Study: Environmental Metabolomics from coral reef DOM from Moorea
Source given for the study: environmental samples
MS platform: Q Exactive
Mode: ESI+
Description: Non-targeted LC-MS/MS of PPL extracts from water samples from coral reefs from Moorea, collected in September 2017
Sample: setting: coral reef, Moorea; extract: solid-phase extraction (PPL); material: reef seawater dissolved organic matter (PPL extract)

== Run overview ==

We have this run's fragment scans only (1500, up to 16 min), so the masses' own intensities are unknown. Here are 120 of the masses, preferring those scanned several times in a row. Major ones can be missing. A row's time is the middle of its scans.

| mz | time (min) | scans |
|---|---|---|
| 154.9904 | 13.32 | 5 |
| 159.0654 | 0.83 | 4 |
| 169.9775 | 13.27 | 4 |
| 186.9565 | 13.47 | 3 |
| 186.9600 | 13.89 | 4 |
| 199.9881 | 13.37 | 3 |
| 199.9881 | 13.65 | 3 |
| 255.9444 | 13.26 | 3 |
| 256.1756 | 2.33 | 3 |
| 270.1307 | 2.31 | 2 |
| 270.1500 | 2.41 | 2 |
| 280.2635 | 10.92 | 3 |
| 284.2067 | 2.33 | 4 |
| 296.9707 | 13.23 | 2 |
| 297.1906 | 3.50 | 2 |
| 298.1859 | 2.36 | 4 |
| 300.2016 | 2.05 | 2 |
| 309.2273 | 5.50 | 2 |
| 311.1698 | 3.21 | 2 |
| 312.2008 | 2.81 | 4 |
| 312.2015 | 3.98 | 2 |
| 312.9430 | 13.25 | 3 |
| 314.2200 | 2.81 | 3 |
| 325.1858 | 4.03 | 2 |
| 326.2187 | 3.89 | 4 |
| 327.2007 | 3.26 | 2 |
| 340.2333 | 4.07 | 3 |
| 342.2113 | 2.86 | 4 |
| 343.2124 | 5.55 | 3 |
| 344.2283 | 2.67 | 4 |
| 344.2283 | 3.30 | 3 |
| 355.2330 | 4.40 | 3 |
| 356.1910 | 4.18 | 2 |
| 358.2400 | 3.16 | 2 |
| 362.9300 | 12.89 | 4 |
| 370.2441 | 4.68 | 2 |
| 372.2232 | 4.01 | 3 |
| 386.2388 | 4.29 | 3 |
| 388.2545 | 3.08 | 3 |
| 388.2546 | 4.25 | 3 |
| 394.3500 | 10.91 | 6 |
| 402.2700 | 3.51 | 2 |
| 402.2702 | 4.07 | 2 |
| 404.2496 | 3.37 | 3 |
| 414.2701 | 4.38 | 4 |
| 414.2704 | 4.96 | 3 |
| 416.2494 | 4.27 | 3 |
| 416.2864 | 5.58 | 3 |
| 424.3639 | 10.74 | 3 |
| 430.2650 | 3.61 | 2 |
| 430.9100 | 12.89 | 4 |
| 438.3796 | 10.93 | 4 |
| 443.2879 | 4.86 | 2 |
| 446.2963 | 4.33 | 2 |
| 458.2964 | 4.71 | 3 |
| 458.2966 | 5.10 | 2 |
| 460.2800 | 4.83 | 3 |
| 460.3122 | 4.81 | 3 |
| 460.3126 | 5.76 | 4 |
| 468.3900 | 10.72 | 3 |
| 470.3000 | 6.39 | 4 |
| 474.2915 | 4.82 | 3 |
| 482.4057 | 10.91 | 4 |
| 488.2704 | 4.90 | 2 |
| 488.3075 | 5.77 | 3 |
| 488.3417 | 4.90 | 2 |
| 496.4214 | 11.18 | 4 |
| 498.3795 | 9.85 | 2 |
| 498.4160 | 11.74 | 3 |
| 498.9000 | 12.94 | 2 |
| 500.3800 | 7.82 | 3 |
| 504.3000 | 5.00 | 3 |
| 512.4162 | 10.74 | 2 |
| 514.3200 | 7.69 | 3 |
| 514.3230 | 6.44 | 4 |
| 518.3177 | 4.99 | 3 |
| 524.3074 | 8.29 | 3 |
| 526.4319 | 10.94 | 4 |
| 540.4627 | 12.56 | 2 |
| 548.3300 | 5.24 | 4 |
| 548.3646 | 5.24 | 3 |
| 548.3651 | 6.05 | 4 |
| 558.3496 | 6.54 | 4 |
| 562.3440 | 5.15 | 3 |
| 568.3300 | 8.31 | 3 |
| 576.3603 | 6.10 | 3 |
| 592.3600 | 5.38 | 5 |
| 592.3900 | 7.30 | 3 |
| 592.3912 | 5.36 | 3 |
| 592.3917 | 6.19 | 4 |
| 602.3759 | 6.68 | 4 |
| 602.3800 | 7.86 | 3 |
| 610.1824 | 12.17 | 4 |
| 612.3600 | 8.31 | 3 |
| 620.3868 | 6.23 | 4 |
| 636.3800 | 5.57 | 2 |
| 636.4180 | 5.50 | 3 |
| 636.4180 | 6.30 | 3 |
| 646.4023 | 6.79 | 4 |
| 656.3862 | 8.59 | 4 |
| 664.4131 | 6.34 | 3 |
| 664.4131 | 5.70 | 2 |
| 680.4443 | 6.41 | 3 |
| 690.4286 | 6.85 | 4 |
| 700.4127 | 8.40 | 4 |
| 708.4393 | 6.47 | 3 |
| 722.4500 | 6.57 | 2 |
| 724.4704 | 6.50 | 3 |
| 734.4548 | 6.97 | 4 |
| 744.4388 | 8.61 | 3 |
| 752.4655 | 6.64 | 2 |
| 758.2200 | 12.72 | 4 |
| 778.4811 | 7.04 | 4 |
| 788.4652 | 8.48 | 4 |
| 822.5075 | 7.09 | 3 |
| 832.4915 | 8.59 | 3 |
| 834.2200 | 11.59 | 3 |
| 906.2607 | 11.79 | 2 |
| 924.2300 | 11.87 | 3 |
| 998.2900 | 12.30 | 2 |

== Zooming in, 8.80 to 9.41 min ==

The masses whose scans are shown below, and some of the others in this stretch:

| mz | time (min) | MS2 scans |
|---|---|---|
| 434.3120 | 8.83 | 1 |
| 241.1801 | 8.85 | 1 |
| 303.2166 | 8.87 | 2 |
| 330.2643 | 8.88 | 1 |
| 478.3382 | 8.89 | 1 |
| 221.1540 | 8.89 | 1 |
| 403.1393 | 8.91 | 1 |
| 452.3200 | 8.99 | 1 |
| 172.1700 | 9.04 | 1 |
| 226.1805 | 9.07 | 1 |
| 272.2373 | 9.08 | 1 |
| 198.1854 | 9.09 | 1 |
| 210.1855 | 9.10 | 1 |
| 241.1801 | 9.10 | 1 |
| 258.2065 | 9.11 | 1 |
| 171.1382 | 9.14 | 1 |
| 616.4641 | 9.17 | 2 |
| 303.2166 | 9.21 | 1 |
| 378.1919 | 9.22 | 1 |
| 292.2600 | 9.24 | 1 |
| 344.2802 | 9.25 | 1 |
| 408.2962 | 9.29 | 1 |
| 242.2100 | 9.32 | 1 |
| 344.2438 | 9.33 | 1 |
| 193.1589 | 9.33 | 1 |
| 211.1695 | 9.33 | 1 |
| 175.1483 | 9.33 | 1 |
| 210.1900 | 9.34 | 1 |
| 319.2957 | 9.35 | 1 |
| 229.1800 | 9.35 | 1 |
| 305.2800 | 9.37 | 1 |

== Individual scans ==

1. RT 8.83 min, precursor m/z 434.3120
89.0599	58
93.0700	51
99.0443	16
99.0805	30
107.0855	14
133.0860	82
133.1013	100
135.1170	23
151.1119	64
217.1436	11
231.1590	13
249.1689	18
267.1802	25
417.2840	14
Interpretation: Likely formula C22H40O7 ([M+NH4]+, ion C22H44NO7+). Confidence 0.96.
Peak formulas, by exact mass: 417.2840 = C22H41O7+; 267.1802 = C12H27O6+; 249.1689 = C12H25O5+; 231.1590 = C12H23O4+; 217.1436 = C11H21O4+; 151.1119 = C10H15O+; 135.1170 = C10H15+; 107.0855 = C8H11+; 99.0805 = C6H11O+; 99.0443 = C5H7O2+; 93.0700 = C7H9+; 89.0599 = C4H9O2+

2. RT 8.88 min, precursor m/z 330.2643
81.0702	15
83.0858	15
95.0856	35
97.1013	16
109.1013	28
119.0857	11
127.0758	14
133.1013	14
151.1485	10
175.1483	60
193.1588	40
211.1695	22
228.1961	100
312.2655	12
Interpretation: Tentative composition C18H36NO4+. Confidence 0.85.
Peak formulas, by exact mass: 228.1961 = C13H26NO2+; 211.1695 = C13H23O2+; 175.1483 = C13H19+; 151.1485 = C11H19+; 127.0758 = C7H11O2+; 119.0857 = C9H11+; 109.1013 = C8H13+; 97.1013 = C7H13+; 95.0856 = C7H11+; 83.0858 = C6H11+; 81.0702 = C6H9+

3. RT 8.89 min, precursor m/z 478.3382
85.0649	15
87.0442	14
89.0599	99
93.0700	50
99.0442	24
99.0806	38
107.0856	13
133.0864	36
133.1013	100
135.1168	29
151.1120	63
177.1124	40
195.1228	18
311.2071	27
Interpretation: Likely formula C24H44O8 ([M+NH4]+, ion C24H48NO8+). Confidence 0.96.
Peak formulas, by exact mass: 311.2071 = C14H31O7+; 195.1228 = C8H19O5+; 151.1120 = C10H15O+; 135.1168 = C10H15+; 107.0856 = C8H11+; 99.0806 = C6H11O+; 99.0442 = C5H7O2+; 93.0700 = C7H9+; 89.0599 = C4H9O2+; 87.0442 = C4H7O2+; 85.0649 = C5H9O+

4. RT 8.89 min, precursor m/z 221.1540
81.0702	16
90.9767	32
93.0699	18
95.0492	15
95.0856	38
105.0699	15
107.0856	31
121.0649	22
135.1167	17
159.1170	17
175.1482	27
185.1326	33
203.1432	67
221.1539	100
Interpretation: The ion is C14H21O2+. Confidence 1.00.
Peak formulas, by exact mass: 221.1539 = C14H21O2+ (precursor); 203.1432 = C14H19O+; 185.1326 = C14H17+; 175.1482 = C13H19+; 159.1170 = C12H15+; 135.1167 = C10H15+; 121.0649 = C8H9O+; 107.0856 = C8H11+; 105.0699 = C8H9+; 95.0856 = C7H11+; 95.0492 = C6H7O+; 93.0699 = C7H9+; 81.0702 = C6H9+

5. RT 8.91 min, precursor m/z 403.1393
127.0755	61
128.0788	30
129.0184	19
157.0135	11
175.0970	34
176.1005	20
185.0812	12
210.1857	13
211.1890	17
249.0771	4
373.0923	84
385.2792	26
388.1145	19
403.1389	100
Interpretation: Likely formula C21H22O8 ([M+H]+, ion C21H23O8+). Confidence 0.90. Class: Flavonoids.
Structure candidates for C21H22O8 [M+H]+, most likely first: Hexamethylquercetagetin, COc1ccc(-c2oc3cc(OC)c(OC)c(OC)c3c(=O)c2OC)cc1OC 15%; COc1ccc(OC)c(-c2cc(=O)c3c(OC)c(OC)c(OC)c(OC)c3o2)c1 5%; Nobiletin, COc1ccc(-c2cc(=O)c3c(OC)c(OC)c(OC)c(OC)c3o2)cc1OC 5%; something else 75%
Peak formulas, by exact mass: 403.1389 = C21H23O8+ (precursor); 388.1145 = C20H20O8+•; 373.0923 = C19H17O8+; 185.0812 = C9H13O4+; 175.0970 = C8H15O4+; 157.0135 = C6H5O5+; 129.0184 = C5H5O4+; 127.0755 = C7H11O2+

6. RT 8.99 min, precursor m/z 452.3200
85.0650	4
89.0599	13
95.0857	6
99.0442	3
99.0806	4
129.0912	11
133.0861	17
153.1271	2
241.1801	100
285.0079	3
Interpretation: By mass alone: 129.0912 C7H13O2+, 95.0857 C7H11+, 89.0599 C4H9O2+. Formula: undetermined. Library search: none.

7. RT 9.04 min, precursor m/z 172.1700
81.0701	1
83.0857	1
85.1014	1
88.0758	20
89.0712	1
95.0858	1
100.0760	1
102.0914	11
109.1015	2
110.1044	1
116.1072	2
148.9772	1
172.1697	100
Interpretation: Likely formula C10H21NO ([M+H]+, ion C10H22NO+). Confidence 1.00.
Structure candidates for C10H21NO [M+H]+, most likely first: Decanamide, CCCCCCCCCC(N)=O 20%; something else 80%
Peak formulas, by exact mass: 172.1697 = C10H22NO+ (precursor); 116.1072 = C6H14NO+; 109.1015 = C8H13+; 102.0914 = C5H12NO+; 100.0760 = C5H10NO+; 88.0758 = C4H10NO+; 85.1014 = C6H13+; 81.0701 = C6H9+

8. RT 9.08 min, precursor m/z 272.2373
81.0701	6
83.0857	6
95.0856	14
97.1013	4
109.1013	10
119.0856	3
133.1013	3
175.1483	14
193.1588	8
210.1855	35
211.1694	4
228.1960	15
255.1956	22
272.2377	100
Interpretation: By mass alone: 119.0856 C9H11+, 109.1013 C8H13+, 97.1013 C7H13+, 95.0856 C7H11+, 83.0857 C6H11+, 81.0701 C6H9+. Formula: undetermined. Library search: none.

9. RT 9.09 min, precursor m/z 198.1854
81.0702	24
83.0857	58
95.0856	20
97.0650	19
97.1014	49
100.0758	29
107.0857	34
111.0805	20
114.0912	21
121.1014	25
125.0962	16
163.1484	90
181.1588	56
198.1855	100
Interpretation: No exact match. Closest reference: 3-hydroxylauric acid, CCCCCCCCCC(O)CC(=O)O ([M+H-H2O]+ 199.1693), shifted by -0.9840 (+HN -O). 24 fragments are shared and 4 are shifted. Ion formula C12H24NO+. Suggests O replaced by NH (such as acid to amide).
Peak formulas, by exact mass: 198.1855 = C12H24NO+ (precursor); 181.1588 = C12H21O+; 163.1484 = C12H19+; 125.0962 = C8H13O+; 121.1014 = C9H13+; 114.0912 = C6H12NO+; 111.0805 = C7H11O+; 107.0857 = C8H11+; 100.0758 = C5H10NO+; 97.1014 = C7H13+; 97.0650 = C6H9O+; 95.0856 = C7H11+; 83.0857 = C6H11+; 81.0702 = C6H9+

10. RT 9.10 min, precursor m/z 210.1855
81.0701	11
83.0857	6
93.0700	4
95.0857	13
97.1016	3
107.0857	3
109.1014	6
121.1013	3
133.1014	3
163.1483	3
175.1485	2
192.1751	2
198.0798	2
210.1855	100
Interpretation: The ion is C13H24NO+. Confidence 1.00.
Peak formulas, by exact mass: 210.1855 = C13H24NO+ (precursor); 192.1751 = C13H22N+; 175.1485 = C13H19+; 163.1483 = C12H19+; 121.1013 = C9H13+; 109.1014 = C8H13+; 107.0857 = C8H11+; 97.1016 = C7H13+; 95.0857 = C7H11+; 93.0700 = C7H9+; 83.0857 = C6H11+; 81.0701 = C6H9+

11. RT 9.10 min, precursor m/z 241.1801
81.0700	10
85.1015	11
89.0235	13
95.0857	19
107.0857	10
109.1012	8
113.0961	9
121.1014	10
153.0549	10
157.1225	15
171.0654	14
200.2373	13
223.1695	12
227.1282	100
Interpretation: The ion is C14H25O3+.

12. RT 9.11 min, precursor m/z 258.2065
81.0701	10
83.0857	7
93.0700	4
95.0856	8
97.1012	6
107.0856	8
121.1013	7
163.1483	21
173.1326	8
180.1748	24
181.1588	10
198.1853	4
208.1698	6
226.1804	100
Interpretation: The ion is C14H28NO3+. Confidence 1.00. Class: Fatty Acyls.
Peak formulas, by exact mass: 226.1804 = C13H24NO2+; 208.1698 = C13H22NO+; 198.1853 = C12H24NO+; 181.1588 = C12H21O+; 180.1748 = C12H22N+; 173.1326 = C13H17+; 163.1483 = C12H19+; 121.1013 = C9H13+; 107.0856 = C8H11+; 97.1012 = C7H13+; 95.0856 = C7H11+; 93.0700 = C7H9+; 83.0857 = C6H11+; 81.0701 = C6H9+

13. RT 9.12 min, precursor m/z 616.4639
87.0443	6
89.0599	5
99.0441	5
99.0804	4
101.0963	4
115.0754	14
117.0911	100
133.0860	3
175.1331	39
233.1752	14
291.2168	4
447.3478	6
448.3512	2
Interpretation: [M+NH4]+ of C30H62O11: PPG (10), CC(O)COC(C)COC(C)COC(C)COC(C)COC(C)COC(C)COC(C)COC(C)COC(C)CO, or an isomer much like it. Confidence 0.94. Class: Organooxygen compounds.
Structure candidates for C30H62O11 [M+NH4]+, most likely first: PPG (10), CC(O)COC(C)COC(C)COC(C)COC(C)COC(C)COC(C)COC(C)COC(C)COC(C)CO 48%; CC(O)COC(C)COC(C)COC(C)COC(C)COCC(C)OCC(C)OCC(C)OCC(C)OCC(C)O 10%; something else 42%
Peak formulas, by exact mass: 233.1752 = C12H25O4+; 175.1331 = C9H19O3+; 117.0911 = C6H13O2+; 115.0754 = C6H11O2+; 101.0963 = C6H13O+; 99.0804 = C6H11O+; 99.0441 = C5H7O2+; 89.0599 = C4H9O2+; 87.0443 = C4H7O2+

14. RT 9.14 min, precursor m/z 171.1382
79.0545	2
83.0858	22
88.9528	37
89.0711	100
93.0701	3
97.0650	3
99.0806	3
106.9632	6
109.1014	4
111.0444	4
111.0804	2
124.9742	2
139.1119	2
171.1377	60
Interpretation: Likely formula C10H18O2 ([M+H]+, ion C10H19O2+).

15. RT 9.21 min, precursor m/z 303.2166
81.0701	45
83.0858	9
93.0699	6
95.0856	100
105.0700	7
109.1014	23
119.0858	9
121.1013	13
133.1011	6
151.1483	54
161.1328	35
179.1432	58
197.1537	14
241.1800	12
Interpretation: Tentative composition C16H31O5+. Confidence 0.52.
Peak formulas, by exact mass: 241.1800 = C14H25O3+; 197.1537 = C12H21O2+; 161.1328 = C12H17+; 151.1483 = C11H19+; 121.1013 = C9H13+; 119.0858 = C9H11+; 109.1014 = C8H13+; 105.0700 = C8H9+; 95.0856 = C7H11+; 93.0699 = C7H9+; 83.0858 = C6H11+; 81.0701 = C6H9+

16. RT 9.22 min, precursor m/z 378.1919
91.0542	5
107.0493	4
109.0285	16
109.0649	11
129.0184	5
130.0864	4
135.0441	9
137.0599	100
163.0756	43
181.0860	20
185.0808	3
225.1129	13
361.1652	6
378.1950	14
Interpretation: Tentatively Dibenzo-18-crown-6, c1ccc2c(c1)OCCOCCOc1ccccc1OCCOCCO2 (C20H24O6, [M+NH4]+). Confidence 0.69. Class: Organooxygen compounds.
Structure candidates for C20H24O6 [M+NH4]+, most likely first: Dibenzo-18-crown-6, c1ccc2c(c1)OCCOCCOc1ccccc1OCCOCCO2 69%; c1ccc2c(c1)OCCOCCOCCOc1ccccc1OCCO2 7%; something else 24%
Peak formulas, by exact mass: 378.1950 = C20H28NO6+ (precursor); 361.1652 = C20H25O6+; 225.1129 = C12H17O4+; 181.0860 = C10H13O3+; 163.0756 = C10H11O2+; 137.0599 = C8H9O2+; 135.0441 = C8H7O2+; 129.0184 = C5H5O4+; 109.0649 = C7H9O+; 109.0285 = C6H5O2+; 107.0493 = C7H7O+; 91.0542 = C7H7+

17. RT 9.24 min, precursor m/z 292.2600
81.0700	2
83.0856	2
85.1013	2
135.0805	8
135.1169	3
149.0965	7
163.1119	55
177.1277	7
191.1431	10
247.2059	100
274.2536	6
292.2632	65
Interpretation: Formula: undetermined. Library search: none.

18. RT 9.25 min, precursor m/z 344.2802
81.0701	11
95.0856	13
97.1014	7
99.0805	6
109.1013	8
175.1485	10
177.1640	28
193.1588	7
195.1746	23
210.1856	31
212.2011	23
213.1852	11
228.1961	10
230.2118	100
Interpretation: The ion is C19H38NO4+. Confidence 0.96.
Peak formulas, by exact mass: 230.2118 = C13H28NO2+; 228.1961 = C13H26NO2+; 213.1852 = C13H25O2+; 212.2011 = C13H26NO+; 210.1856 = C13H24NO+; 195.1746 = C13H23O+; 177.1640 = C13H21+; 175.1485 = C13H19+; 109.1013 = C8H13+; 99.0805 = C6H11O+; 97.1014 = C7H13+; 95.0856 = C7H11+; 81.0701 = C6H9+

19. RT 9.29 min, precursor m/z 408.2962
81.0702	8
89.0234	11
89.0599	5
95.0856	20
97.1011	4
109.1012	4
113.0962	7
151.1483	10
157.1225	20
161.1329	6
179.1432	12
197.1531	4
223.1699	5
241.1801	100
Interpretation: Tentative formulas, best first: C20H42NO7+, score 0.66. Top candidate: [M+NH4]+ of C20H38O7. If C20H42NO7+: fragments: 223.1699 C14H23O2+, 179.1432 C12H19O+, 161.1329 C12H17+, 157.1225 C9H17O2+, 151.1483 C11H19+, 113.0962 C7H13O+, 109.1012 C8H13+, 97.1011 C7H13+, 95.0856 C7H11+, 89.0599 C4H9O2+, 89.0234 C3H5O3+, 81.0702 C6H9+. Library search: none.

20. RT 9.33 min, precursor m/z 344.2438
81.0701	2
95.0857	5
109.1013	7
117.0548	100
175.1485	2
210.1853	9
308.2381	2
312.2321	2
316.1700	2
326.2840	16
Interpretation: Tentative composition C18H34NO5+. Confidence 0.77.
Peak formulas, by exact mass: 210.1853 = C13H24NO+; 117.0548 = C5H9O3+; 109.1013 = C8H13+; 95.0857 = C7H11+

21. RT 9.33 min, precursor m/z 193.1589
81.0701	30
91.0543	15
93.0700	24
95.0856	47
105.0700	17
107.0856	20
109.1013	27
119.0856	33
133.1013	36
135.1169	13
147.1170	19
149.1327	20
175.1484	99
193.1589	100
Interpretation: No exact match. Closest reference: 12-Hydroxy lauric acid, O=C(O)CCCCCCCCCCCO ([M+H-2H2O]+ 181.1587), shifted by +12.0000 (+C). 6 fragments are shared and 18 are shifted. Ion formula C13H21O+. The scaffold is a hypothesis.
Peak formulas, by exact mass: 193.1589 = C13H21O+ (precursor); 175.1484 = C13H19+; 149.1327 = C11H17+; 147.1170 = C11H15+; 135.1169 = C10H15+; 119.0856 = C9H11+; 109.1013 = C8H13+; 107.0856 = C8H11+; 105.0700 = C8H9+; 95.0856 = C7H11+; 93.0700 = C7H9+; 91.0543 = C7H7+; 81.0701 = C6H9+

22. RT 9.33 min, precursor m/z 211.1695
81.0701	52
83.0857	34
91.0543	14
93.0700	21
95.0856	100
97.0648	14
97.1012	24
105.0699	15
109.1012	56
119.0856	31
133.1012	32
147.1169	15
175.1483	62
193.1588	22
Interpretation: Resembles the [M+H-H2O]+ spectrum of 3-hydroxylauric acid (CCCCCCCCCC(O)CC(=O)O, m/z 199.1693); the precursor differs by +C. 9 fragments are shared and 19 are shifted. That gives C13H23O2+. Treat the relationship as a lead only.
Peak formulas, by exact mass: 193.1588 = C13H21O+; 175.1483 = C13H19+; 147.1169 = C11H15+; 109.1012 = C8H13+; 105.0699 = C8H9+; 97.1012 = C7H13+; 97.0648 = C6H9O+; 95.0856 = C7H11+; 93.0700 = C7H9+; 91.0543 = C7H7+; 83.0857 = C6H11+; 81.0701 = C6H9+

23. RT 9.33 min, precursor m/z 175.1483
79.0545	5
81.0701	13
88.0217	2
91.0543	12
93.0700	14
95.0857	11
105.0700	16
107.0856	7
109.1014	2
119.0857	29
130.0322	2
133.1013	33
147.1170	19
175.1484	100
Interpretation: The ion is C13H19+. Confidence 1.00.
Peak formulas, by exact mass: 175.1484 = C13H19+ (precursor); 147.1170 = C11H15+; 119.0857 = C9H11+; 109.1014 = C8H13+; 107.0856 = C8H11+; 105.0700 = C8H9+; 95.0857 = C7H11+; 93.0700 = C7H9+; 91.0543 = C7H7+; 81.0701 = C6H9+; 79.0545 = C6H7+

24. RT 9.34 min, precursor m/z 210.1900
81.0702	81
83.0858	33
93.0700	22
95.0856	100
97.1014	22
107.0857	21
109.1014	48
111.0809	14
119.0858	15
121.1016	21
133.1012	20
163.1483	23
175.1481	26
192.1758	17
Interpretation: Formula: undetermined. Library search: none.

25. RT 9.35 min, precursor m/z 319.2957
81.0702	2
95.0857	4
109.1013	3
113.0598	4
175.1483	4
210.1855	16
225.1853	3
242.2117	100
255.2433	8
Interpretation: Tentative formulas, best first: C17H39N2O3+, score 0.28. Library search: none.

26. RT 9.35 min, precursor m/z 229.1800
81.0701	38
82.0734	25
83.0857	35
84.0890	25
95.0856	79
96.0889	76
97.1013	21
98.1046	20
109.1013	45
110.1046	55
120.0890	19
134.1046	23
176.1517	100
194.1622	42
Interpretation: Likely formula C13H24O3 ([M+H]+, ion C13H25O3+). Much of the strong signal is not assigned to this ion.

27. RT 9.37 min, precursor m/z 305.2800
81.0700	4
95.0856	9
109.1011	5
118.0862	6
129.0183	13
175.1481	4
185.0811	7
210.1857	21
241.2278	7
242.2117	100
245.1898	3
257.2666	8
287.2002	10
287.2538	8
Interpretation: By mass alone: 118.0862 C5H12NO2+, 95.0856 C7H11+. Tentative formulas, best first: C16H37N2O3+, score 0.09. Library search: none.

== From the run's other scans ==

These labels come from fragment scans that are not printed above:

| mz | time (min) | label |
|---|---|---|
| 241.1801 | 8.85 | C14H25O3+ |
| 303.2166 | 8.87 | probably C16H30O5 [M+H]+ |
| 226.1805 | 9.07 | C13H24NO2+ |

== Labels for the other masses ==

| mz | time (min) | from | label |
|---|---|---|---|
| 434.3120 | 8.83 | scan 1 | probably C22H40O7 [M+NH4]+ |
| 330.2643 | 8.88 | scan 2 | tentatively C18H36NO4+ |
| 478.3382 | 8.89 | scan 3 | probably C24H44O8 [M+NH4]+ |
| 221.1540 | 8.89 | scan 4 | C14H21O2+ |
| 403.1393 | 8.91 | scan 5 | probably C21H22O8 [M+H]+ |
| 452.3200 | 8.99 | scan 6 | unlabelled |
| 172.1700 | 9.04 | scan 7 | probably C10H21NO [M+H]+ |
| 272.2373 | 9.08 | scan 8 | unlabelled |
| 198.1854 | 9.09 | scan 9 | C12H24NO+ |
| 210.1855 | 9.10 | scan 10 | C13H24NO+ |
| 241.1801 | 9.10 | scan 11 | probably C14H25O3+ |
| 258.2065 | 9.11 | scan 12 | C14H28NO3+ |
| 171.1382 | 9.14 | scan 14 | probably C10H18O2 [M+H]+ |
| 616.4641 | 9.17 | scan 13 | PPG (10) or an isomer, C30H62O11 [M+NH4]+, usually a lab contaminant |
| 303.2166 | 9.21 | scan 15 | tentatively C16H31O5+ |
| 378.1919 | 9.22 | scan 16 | tentatively Dibenzo-18-crown-6, C20H24O6 [M+NH4]+, usually a lab contaminant |
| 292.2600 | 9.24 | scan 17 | unlabelled |
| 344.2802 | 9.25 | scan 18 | C19H38NO4+ |
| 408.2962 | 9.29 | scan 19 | unlabelled |
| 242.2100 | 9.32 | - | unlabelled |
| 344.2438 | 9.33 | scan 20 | tentatively C18H34NO5+ |
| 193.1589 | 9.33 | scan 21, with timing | probably [M+H-2H2O]+ of the molecule that gives 229.1800 (C13H24O3) |
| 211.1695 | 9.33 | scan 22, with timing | probably [M+H-H2O]+ of the molecule that gives 229.1800 (C13H24O3) |
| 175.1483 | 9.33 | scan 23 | C13H19+ |
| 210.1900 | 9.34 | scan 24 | unlabelled |
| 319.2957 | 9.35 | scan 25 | unlabelled |
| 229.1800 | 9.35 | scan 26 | probably C13H24O3 [M+H]+ (the spectrum may be mixed) |
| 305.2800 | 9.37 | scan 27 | unlabelled |

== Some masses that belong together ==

- At 9.35 min, 3 masses probably come from one molecule, C13H24O3: 229.1800 [M+H]+, 211.1695 [M+H-H2O]+ and 193.1589 [M+H-2H2O]+.